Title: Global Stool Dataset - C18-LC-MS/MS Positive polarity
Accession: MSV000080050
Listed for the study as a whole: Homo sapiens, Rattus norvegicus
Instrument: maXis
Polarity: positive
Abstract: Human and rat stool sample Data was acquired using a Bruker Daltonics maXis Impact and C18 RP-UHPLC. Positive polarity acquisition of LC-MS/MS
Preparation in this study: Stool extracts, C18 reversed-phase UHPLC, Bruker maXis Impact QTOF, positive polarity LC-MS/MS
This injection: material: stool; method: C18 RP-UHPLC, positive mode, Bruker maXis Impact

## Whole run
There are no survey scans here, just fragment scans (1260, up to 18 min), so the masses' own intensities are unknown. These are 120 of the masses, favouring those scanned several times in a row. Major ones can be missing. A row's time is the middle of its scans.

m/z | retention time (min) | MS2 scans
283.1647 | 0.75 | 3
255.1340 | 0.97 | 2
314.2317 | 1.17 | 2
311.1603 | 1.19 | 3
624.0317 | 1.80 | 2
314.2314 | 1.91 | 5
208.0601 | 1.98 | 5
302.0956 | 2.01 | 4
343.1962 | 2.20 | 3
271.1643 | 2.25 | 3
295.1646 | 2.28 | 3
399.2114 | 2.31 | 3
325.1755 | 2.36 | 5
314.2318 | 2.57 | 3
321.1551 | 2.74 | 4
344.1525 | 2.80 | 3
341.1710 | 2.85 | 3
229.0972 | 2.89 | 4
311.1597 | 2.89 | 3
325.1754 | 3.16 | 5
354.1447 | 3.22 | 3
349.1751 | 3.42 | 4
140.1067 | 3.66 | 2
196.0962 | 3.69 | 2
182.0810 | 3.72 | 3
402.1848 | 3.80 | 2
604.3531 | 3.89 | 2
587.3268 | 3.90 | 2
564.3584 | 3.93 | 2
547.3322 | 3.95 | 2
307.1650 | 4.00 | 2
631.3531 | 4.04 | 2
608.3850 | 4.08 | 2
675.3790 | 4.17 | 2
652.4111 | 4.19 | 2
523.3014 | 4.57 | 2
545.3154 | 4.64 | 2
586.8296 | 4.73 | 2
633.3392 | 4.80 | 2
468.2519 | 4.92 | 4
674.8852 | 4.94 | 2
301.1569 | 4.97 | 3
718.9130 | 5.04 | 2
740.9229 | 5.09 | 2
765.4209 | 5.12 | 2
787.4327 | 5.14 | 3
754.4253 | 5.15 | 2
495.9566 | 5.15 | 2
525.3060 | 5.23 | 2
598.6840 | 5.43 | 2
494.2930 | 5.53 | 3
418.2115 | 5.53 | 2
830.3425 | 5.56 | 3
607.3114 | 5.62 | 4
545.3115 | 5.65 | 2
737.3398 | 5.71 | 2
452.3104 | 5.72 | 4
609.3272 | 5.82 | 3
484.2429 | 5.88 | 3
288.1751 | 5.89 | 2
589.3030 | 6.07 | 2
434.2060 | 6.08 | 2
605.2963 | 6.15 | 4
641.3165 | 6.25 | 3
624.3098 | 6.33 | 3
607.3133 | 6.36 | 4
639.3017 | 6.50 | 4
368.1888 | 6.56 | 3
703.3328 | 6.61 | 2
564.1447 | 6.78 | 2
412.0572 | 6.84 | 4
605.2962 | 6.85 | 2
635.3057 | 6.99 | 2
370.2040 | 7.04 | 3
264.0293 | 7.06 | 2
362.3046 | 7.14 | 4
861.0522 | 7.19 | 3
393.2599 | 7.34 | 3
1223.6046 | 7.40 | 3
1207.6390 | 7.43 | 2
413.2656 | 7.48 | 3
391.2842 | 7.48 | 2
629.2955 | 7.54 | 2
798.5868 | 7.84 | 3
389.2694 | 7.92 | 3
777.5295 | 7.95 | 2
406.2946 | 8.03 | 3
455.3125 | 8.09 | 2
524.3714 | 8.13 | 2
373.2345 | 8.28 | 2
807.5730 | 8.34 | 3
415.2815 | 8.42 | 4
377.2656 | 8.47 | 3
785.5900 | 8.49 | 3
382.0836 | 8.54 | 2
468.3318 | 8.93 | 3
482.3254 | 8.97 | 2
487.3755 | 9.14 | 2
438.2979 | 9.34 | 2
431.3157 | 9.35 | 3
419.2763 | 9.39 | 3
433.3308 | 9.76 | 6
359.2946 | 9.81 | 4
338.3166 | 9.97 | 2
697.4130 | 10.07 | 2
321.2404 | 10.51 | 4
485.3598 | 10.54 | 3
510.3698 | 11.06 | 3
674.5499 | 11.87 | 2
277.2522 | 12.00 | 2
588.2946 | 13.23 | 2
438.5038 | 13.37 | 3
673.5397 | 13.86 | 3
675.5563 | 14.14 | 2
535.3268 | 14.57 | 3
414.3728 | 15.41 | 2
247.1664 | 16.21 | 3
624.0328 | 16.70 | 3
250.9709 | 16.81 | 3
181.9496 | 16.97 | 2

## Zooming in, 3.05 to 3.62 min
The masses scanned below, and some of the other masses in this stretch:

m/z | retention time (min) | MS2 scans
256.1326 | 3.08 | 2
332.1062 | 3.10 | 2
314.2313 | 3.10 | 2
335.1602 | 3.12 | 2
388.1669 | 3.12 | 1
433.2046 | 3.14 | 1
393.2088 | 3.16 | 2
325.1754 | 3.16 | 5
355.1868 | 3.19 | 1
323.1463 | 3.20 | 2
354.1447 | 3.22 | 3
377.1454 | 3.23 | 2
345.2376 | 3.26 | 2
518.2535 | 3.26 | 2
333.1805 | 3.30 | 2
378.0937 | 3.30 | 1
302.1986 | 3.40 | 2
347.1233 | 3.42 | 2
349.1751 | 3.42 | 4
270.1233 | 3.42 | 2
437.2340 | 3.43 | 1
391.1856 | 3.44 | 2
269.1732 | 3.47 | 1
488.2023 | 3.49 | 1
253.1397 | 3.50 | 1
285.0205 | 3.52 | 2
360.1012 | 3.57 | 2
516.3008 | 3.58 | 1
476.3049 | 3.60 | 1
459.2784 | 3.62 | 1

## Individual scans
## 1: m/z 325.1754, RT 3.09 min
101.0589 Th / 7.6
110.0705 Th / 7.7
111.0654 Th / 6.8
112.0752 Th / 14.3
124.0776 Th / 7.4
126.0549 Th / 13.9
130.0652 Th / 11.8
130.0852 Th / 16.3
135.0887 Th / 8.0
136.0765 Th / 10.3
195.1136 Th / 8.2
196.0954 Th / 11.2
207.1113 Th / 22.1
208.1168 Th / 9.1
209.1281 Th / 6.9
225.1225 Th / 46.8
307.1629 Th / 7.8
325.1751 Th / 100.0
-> Ion C16H25N2O5+, likely [M+H]+ of C16H24N2O5; structure open. Estimated probability 0.77.
Fragment ions:
- 101.0589 C5H9O2+
- 112.0752 C6H10NO+
- 126.0549 C6H8NO2+
- 130.0652 C9H8N+
- 130.0852 C6H12NO2+
- 196.0954 C10H14NO3+
- 207.1113 C11H15N2O2+
- 209.1281 C11H17N2O2+
- 225.1225 C11H17N2O3+
- 325.1751 C16H25N2O5+ precursor
Ranked candidates for C16H24N2O5 [M+H]+:
- Z-DAP(BOC)-OL, CC(C)(C)OC(=O)NCC(CO)NC(=O)OCc1ccccc1 7%
- CC(C)(C)OC(=O)NC(CO)CNC(=O)OCc1ccccc1 4%
- CC(C)(C)OC(=O)N1C(=O)CCC2(CNCC3(CC3)OC2)C1=O 3%
- none of these 86%

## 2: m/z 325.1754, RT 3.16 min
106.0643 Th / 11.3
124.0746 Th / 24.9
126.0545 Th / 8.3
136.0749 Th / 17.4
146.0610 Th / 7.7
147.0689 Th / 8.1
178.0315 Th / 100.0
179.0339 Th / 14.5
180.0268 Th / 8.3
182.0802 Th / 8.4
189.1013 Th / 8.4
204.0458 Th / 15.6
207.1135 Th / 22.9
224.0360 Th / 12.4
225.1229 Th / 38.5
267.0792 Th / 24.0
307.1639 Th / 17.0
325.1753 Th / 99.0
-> Tentative composition C16H25N2O5+. A better scan would help confirm this.

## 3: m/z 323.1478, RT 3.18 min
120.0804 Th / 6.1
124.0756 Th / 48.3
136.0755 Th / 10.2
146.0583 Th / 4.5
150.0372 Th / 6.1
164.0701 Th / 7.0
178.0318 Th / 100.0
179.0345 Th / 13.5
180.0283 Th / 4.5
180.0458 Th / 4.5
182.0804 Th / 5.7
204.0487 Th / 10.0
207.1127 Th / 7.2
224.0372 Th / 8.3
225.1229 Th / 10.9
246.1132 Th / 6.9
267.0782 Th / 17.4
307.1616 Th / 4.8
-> By mass alone: 136.0755 C8H10NO+, 124.0756 C7H10NO+, 120.0804 C8H10N+.

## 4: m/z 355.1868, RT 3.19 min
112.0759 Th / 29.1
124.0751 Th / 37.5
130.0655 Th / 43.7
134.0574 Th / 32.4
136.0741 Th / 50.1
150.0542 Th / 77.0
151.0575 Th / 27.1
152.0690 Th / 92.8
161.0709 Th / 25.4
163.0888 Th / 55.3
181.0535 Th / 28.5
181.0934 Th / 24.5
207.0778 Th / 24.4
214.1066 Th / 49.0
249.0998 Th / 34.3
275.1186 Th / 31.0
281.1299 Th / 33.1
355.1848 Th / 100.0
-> By mass alone: 130.0655 C9H8N+, 112.0759 C6H10NO+.

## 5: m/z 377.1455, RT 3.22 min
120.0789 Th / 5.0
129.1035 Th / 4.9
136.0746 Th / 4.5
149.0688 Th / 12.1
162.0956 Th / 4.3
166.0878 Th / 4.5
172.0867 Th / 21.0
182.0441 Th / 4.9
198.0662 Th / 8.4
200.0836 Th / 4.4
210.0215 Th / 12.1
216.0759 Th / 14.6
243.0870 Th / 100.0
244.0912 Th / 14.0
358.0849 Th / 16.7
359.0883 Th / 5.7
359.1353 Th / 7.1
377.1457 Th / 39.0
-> Likely Riboflavin, Cc1cc2nc3c(=O)[nH]c(=O)nc-3n(CC(O)C(O)C(O)CO)c2cc1C (C17H20N4O6, [M+H]+). Estimated probability 0.87. Class: Pteridines and derivatives.
Fragment ions:
- 136.0746 C8H10NO+
- 172.0867 C10H10N3+
- 182.0441 C8H8NO4+
- 198.0662 C11H8N3O+
- 216.0759 C11H10N3O2+
- 243.0870 C12H11N4O2+
- 359.1353 C17H19N4O5+ (loss of H2O)
- 377.1457 C17H21N4O6+ precursor
Ranked candidates for C17H20N4O6 [M+H]+:
- Riboflavin, Cc1cc2nc3c(=O)[nH]c(=O)nc-3n(CC(O)C(O)C(O)CO)c2cc1C 87%
- none of these 13%

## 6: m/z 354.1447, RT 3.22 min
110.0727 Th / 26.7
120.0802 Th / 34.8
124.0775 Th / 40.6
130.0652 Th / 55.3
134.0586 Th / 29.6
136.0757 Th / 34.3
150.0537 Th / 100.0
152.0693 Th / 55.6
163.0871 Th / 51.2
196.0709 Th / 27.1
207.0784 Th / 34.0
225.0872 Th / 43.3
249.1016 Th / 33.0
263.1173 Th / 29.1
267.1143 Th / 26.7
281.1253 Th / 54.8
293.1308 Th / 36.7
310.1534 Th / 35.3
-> Ion C19H20N3O4+, likely [M+H]+ of C19H19N3O4; structure open. A better scan would help confirm this. Estimated probability 0.82.
Fragment ions:
- 120.0802 C8H10N+
- 130.0652 C9H8N+
- 136.0757 C8H10NO+
- 150.0537 C8H8NO2+
- 152.0693 C8H10NO2+
- 163.0871 C9H11N2O+
- 196.0709 C8H10N3O3+
- 207.0784 C13H9N3+•
- 225.0872 C10H13N2O4+
- 249.1016 C16H13N2O+
- 263.1173 C17H15N2O+ (loss of C2H5NO3)
- 310.1534 C18H20N3O2+ (loss of CO2)
Ranked candidates for C19H19N3O4 [M+H]+:
- Cc1ncc(CO)c(C2NC(C(=O)O)Cc3c2[nH]c2ccccc32)c1O 37%
- Cc1ncc(CO)c(C=NC(Cc2c[nH]c3ccccc23)C(=O)O)c1O 7%
- O=C(O)C1=CC(=CC=NC(Cc2c[nH]c3ccccc23)C(=O)O)CCN1 3%
- none of these 53%

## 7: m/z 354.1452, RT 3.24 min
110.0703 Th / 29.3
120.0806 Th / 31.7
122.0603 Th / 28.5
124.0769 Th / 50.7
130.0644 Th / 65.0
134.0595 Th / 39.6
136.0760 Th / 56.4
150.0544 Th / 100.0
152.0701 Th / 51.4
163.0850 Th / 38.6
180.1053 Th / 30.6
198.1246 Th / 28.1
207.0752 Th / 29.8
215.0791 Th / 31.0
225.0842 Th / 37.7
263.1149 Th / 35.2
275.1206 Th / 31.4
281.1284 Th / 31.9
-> Ion C19H20N3O4+, likely [M+H]+ of C19H19N3O4; structure open. A better scan would help confirm this. Estimated probability 0.77.
Fragment ions:
- 110.0703 C5H8N3+
- 120.0806 C8H10N+
- 122.0603 C7H8NO+
- 130.0644 C9H8N+
- 134.0595 C8H8NO+
- 136.0760 C8H10NO+
- 150.0544 C8H8NO2+
- 152.0701 C8H10NO2+
- 207.0752 C10H11N2O3+
- 263.1149 C14H17NO4+•
- 281.1284 C17H17N2O2+ (loss of C2H3NO2)
Ranked candidates for C19H19N3O4 [M+H]+:
- Cc1ncc(CO)c(C2NC(C(=O)O)Cc3c2[nH]c2ccccc32)c1O 33%
- Cc1ncc(CO)c(C=NC(Cc2c[nH]c3ccccc23)C(=O)O)c1O 7%
- none of these 60%

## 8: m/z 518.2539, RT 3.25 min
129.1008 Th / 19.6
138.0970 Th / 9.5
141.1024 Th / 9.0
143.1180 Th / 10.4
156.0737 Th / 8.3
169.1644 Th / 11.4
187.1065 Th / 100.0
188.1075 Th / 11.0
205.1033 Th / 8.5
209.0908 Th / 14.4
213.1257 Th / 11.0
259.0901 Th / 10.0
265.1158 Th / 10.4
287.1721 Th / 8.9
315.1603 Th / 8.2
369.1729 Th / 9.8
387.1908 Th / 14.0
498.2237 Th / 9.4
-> By mass alone: 143.1180 C7H15N2O+, 141.1024 C7H13N2O+.

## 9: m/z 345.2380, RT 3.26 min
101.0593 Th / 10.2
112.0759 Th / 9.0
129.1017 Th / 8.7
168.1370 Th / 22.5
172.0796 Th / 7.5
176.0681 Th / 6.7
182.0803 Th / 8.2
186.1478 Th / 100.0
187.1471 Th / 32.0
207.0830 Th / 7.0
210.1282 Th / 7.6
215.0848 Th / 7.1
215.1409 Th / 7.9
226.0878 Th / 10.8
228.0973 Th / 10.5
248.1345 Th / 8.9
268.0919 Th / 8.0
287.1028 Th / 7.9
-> Tentative composition C17H33N2O5+. Estimated probability 0.55.
Fragment ions:
- 101.0593 C5H9O2+
- 112.0759 C6H10NO+
- 129.1017 C6H13N2O+
- 168.1370 C10H18NO+
- 182.0803 C9H12NO3+
- 186.1478 C10H20NO2+
- 187.1471 C14H19+

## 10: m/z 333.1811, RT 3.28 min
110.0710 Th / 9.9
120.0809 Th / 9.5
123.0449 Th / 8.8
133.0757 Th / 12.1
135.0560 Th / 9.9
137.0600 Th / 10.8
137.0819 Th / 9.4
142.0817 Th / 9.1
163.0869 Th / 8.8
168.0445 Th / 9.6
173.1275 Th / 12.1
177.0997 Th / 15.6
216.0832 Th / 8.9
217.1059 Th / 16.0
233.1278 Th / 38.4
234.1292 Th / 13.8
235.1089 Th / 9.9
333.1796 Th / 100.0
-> By mass alone: 137.0819 C6H9N4+, 137.0600 C8H9O2+, 133.0757 C8H9N2+, 120.0809 C8H10N+, 110.0710 C5H8N3+.

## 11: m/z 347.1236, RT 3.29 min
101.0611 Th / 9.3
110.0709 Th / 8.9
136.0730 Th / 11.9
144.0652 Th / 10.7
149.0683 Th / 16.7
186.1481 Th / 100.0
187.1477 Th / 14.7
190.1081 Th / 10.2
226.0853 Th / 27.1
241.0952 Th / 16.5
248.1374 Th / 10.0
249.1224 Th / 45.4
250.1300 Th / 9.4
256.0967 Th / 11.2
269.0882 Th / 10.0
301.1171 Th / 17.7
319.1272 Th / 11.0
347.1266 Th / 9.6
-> Tentative composition C17H19N2O6+. The call may need more than this one scan. Estimated probability 0.60.
Fragment ions:
- 144.0652 C6H10NO3+
- 187.1477 C14H19+
- 226.0853 C14H12NO2+
- 249.1224 C13H17N2O3+ (loss of C4H2O3)
- 256.0967 C15H14NO3+ (loss of C2H5NO3)
- 301.1171 C16H17N2O4+ (loss of CH2O2)
- 319.1272 C16H19N2O5+ (loss of CO)
- 347.1266 C17H19N2O6+ precursor

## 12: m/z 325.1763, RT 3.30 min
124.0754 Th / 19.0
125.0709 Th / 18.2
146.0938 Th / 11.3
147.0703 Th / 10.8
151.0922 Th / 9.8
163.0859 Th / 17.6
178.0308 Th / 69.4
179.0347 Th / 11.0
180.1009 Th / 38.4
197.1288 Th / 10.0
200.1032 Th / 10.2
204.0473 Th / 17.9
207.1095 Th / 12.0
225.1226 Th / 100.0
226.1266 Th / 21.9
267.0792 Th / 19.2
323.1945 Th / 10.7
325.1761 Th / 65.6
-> Tentative composition C16H25N2O5+. The call may need more than this one scan. Estimated probability 0.58.
Fragment ions:
- 124.0754 C7H10NO+
- 125.0709 C6H9N2O+
- 163.0859 C9H11N2O+
- 197.1288 C10H17N2O2+
- 225.1226 C11H17N2O3+
- 325.1761 C16H25N2O5+ precursor

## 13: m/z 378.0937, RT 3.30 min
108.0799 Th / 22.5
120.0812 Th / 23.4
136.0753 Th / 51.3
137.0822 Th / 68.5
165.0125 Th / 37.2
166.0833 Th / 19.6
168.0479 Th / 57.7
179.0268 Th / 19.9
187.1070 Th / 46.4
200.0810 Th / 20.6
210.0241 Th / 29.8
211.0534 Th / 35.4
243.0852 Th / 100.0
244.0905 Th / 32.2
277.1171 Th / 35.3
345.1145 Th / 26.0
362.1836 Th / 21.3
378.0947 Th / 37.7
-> By mass alone: 136.0753 C8H10NO+, 108.0799 C7H10N+.

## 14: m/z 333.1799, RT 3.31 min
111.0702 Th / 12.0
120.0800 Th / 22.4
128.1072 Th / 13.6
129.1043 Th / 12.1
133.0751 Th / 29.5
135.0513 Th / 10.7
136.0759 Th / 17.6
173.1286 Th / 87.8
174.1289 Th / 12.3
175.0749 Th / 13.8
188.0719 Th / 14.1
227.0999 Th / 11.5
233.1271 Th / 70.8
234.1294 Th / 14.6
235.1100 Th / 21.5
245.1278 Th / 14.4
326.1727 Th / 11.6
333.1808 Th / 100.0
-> By mass alone: 136.0759 C8H10NO+, 133.0751 C8H9N2+, 128.1072 C7H14NO+, 120.0800 C8H10N+. Formula candidates: C18H25N2O4+ 0.15.

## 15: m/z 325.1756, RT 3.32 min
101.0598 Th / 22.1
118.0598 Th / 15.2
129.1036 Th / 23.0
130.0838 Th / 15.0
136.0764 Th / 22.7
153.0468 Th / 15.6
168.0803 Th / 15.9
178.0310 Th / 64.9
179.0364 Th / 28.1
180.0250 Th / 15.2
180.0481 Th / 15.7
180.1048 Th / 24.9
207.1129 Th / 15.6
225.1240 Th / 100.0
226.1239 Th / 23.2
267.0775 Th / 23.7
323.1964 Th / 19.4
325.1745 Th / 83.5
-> By mass alone: 101.0598 C5H9O2+.

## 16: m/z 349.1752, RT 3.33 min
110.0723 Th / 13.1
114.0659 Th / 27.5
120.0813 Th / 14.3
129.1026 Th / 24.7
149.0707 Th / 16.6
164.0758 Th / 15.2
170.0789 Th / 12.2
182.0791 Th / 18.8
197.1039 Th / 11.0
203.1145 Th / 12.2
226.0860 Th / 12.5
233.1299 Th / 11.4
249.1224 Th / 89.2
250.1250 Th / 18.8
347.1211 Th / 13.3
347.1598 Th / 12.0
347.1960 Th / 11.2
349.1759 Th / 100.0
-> Tentative composition C18H25N2O5+. Estimated probability 0.53.
Fragment ions:
- 120.0813 C8H10N+
- 129.1026 C6H13N2O+
- 149.0707 C8H9N2O+
- 197.1039 C10H15NO3+•
- 249.1224 C13H17N2O3+
- 349.1759 C18H25N2O5+ precursor

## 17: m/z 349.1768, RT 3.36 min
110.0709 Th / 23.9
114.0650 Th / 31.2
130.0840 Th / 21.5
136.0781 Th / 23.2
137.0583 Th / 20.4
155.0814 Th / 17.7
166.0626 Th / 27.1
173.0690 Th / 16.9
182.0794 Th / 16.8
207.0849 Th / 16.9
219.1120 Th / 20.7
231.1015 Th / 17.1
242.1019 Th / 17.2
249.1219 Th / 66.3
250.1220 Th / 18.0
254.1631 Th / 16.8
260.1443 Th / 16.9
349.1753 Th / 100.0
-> Tentative composition C18H25N2O5+. A better scan would help confirm this.

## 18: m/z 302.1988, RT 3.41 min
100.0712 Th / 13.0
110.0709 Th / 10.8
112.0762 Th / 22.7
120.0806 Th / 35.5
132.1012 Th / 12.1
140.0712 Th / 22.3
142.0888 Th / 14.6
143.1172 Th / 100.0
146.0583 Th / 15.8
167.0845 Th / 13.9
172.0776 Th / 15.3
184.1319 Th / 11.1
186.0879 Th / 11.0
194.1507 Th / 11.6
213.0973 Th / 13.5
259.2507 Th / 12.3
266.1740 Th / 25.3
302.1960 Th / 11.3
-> By mass alone: 110.0709 C5H8N3+.

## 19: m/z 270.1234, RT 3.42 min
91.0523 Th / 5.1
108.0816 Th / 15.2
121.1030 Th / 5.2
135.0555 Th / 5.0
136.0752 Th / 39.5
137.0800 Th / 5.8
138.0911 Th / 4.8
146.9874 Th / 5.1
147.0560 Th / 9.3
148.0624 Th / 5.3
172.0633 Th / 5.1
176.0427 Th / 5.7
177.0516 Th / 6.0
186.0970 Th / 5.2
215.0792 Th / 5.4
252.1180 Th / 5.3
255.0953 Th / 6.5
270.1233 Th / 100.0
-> Ion C15H16N3O2+, likely [M+H]+ of C15H15N3O2; structure open.

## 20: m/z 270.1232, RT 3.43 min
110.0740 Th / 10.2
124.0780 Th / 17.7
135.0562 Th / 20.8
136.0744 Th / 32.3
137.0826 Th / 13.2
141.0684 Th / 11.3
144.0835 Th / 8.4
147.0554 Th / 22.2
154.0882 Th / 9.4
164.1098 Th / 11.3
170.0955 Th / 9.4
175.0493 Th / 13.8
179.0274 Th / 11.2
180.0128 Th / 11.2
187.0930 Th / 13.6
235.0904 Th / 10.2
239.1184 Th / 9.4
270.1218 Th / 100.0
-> Tentative composition C15H16N3O2+.

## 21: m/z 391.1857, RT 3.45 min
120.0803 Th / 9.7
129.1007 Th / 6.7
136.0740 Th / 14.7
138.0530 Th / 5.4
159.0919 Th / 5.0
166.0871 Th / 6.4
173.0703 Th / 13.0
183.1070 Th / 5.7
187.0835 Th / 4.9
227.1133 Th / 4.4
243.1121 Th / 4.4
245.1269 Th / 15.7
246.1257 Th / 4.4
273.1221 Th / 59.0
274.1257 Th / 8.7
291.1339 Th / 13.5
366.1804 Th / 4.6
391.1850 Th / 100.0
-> Neutral losses: C6H10O4 to 245.1269. By mass alone: 159.0919 C10H11N2+, 120.0803 C8H10N+.

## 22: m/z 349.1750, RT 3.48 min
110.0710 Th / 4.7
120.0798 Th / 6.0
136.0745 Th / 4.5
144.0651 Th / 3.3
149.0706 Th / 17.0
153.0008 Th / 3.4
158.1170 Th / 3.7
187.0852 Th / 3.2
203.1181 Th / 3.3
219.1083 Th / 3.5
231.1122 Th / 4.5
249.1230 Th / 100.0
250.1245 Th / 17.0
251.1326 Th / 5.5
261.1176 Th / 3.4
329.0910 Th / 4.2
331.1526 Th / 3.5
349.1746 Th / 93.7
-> Ion C18H25N2O5+, likely [M+H]+ of C18H24N2O5; structure open. Estimated probability 0.80.
Fragment ions:
- 120.0798 C8H10N+
- 136.0745 C8H10NO+
- 149.0706 C8H9N2O+
- 231.1122 C13H15N2O2+
- 249.1230 C13H17N2O3+
- 349.1746 C18H25N2O5+ precursor

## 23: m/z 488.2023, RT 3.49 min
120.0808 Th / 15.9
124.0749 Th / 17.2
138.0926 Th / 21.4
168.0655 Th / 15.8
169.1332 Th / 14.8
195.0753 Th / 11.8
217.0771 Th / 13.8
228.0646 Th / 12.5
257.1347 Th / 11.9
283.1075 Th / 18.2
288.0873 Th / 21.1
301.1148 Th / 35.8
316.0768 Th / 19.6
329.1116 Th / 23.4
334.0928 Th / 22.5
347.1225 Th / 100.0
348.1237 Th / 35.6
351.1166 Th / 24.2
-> By mass alone: 169.1332 C9H17N2O+, 168.0655 C8H10NO3+, 120.0808 C8H10N+.

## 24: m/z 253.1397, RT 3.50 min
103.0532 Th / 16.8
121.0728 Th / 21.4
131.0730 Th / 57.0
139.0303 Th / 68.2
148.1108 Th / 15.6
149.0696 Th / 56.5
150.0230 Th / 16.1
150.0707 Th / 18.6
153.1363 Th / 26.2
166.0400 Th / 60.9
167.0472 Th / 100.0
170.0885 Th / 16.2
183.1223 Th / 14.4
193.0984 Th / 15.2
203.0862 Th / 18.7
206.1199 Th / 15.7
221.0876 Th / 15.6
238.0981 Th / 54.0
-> Unknown.

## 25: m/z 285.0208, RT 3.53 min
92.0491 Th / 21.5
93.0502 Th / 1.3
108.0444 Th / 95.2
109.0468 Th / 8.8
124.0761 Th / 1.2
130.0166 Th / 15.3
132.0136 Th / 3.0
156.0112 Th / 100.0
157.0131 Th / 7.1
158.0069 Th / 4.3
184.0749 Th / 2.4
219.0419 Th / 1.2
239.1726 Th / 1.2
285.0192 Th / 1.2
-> Best structure, with high confidence: Sulfachloropyridazine, Nc1ccc(S(=O)(=O)Nc2ccc(Cl)nn2)cc1 (C10H9ClN4O2S, [M+H]+). Estimated probability 0.90. Class: Benzene and substituted derivatives.
Fragment ions:
- 92.0491 C6H6N+
- 108.0444 C6H6NO+
- 130.0166 C4H5ClN3+
- 156.0112 C6H6NO2S+
- 285.0192 C10H10ClN4O2S+ precursor
Ranked candidates for C10H9ClN4O2S [M+H]+:
- Sulfachloropyridazine, Nc1ccc(S(=O)(=O)Nc2ccc(Cl)nn2)cc1 90%
- Sulfaclozine, Nc1ccc(S(=O)(=O)Nc2cncc(Cl)n2)cc1 4%
- none of these 6%

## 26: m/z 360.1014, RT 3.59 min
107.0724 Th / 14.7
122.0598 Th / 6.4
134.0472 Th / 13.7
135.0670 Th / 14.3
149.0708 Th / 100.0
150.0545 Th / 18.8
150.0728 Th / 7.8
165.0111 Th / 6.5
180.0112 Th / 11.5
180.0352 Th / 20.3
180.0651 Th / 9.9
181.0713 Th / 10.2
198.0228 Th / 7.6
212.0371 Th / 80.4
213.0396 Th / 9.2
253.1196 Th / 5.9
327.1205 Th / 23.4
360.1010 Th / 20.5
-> [M+H]+ of Omeprazole sulfide 5-carboxylic acid (C17H17N3O4S); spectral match. COc1ccc2nc(SCc3ncc(C(=O)O)c(OC)c3C)[nH]c2c1.
Fragment ions:
- 107.0724 C7H9N+•
- 122.0598 C7H8NO+
- 134.0472 C7H6N2O+•
- 135.0670 C8H9NO+•
- 149.0708 C8H9N2O+
- 150.0545 C8H8NO2+
- 165.0111 C7H5N2OS+
- 180.0352 C8H8N2OS+•
- 180.0651 C9H10NO3+
- 212.0371 C9H10NO3S+
- 327.1205 C17H17N3O4+•
- 360.1010 C17H18N3O4S+ precursor

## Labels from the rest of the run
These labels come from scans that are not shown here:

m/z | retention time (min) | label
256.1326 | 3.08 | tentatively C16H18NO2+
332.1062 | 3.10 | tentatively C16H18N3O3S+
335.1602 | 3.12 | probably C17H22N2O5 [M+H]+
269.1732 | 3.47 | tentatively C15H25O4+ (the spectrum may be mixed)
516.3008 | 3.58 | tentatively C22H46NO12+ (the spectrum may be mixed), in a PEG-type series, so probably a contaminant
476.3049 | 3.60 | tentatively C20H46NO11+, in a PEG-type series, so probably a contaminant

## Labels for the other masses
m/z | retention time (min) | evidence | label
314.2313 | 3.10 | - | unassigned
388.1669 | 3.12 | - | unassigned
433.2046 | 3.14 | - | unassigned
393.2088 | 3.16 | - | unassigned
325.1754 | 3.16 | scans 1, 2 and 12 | probably C16H24N2O5 [M+H]+
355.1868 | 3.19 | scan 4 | unassigned
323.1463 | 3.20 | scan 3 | unassigned
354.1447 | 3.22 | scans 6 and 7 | probably C19H19N3O4 [M+H]+
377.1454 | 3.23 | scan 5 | likely Riboflavin, C17H20N4O6 [M+H]+
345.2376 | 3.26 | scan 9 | tentatively C17H33N2O5+
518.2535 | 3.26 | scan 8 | unassigned
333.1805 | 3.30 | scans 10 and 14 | unassigned
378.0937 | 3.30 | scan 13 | unassigned
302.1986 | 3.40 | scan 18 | unassigned
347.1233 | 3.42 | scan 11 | tentatively C17H19N2O6+
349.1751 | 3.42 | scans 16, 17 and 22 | probably C18H24N2O5 [M+H]+
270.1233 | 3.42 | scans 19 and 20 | probably C15H15N3O2 [M+H]+
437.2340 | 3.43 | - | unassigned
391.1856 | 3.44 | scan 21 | unassigned
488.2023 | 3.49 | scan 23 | unassigned
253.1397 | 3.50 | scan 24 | unassigned
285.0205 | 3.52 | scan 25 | Sulfachloropyridazine, C10H9ClN4O2S [M+H]+, often an added standard
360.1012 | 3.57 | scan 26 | putatively Omeprazole sulfide 5-carboxylic acid, C17H17N3O4S [M+H]+
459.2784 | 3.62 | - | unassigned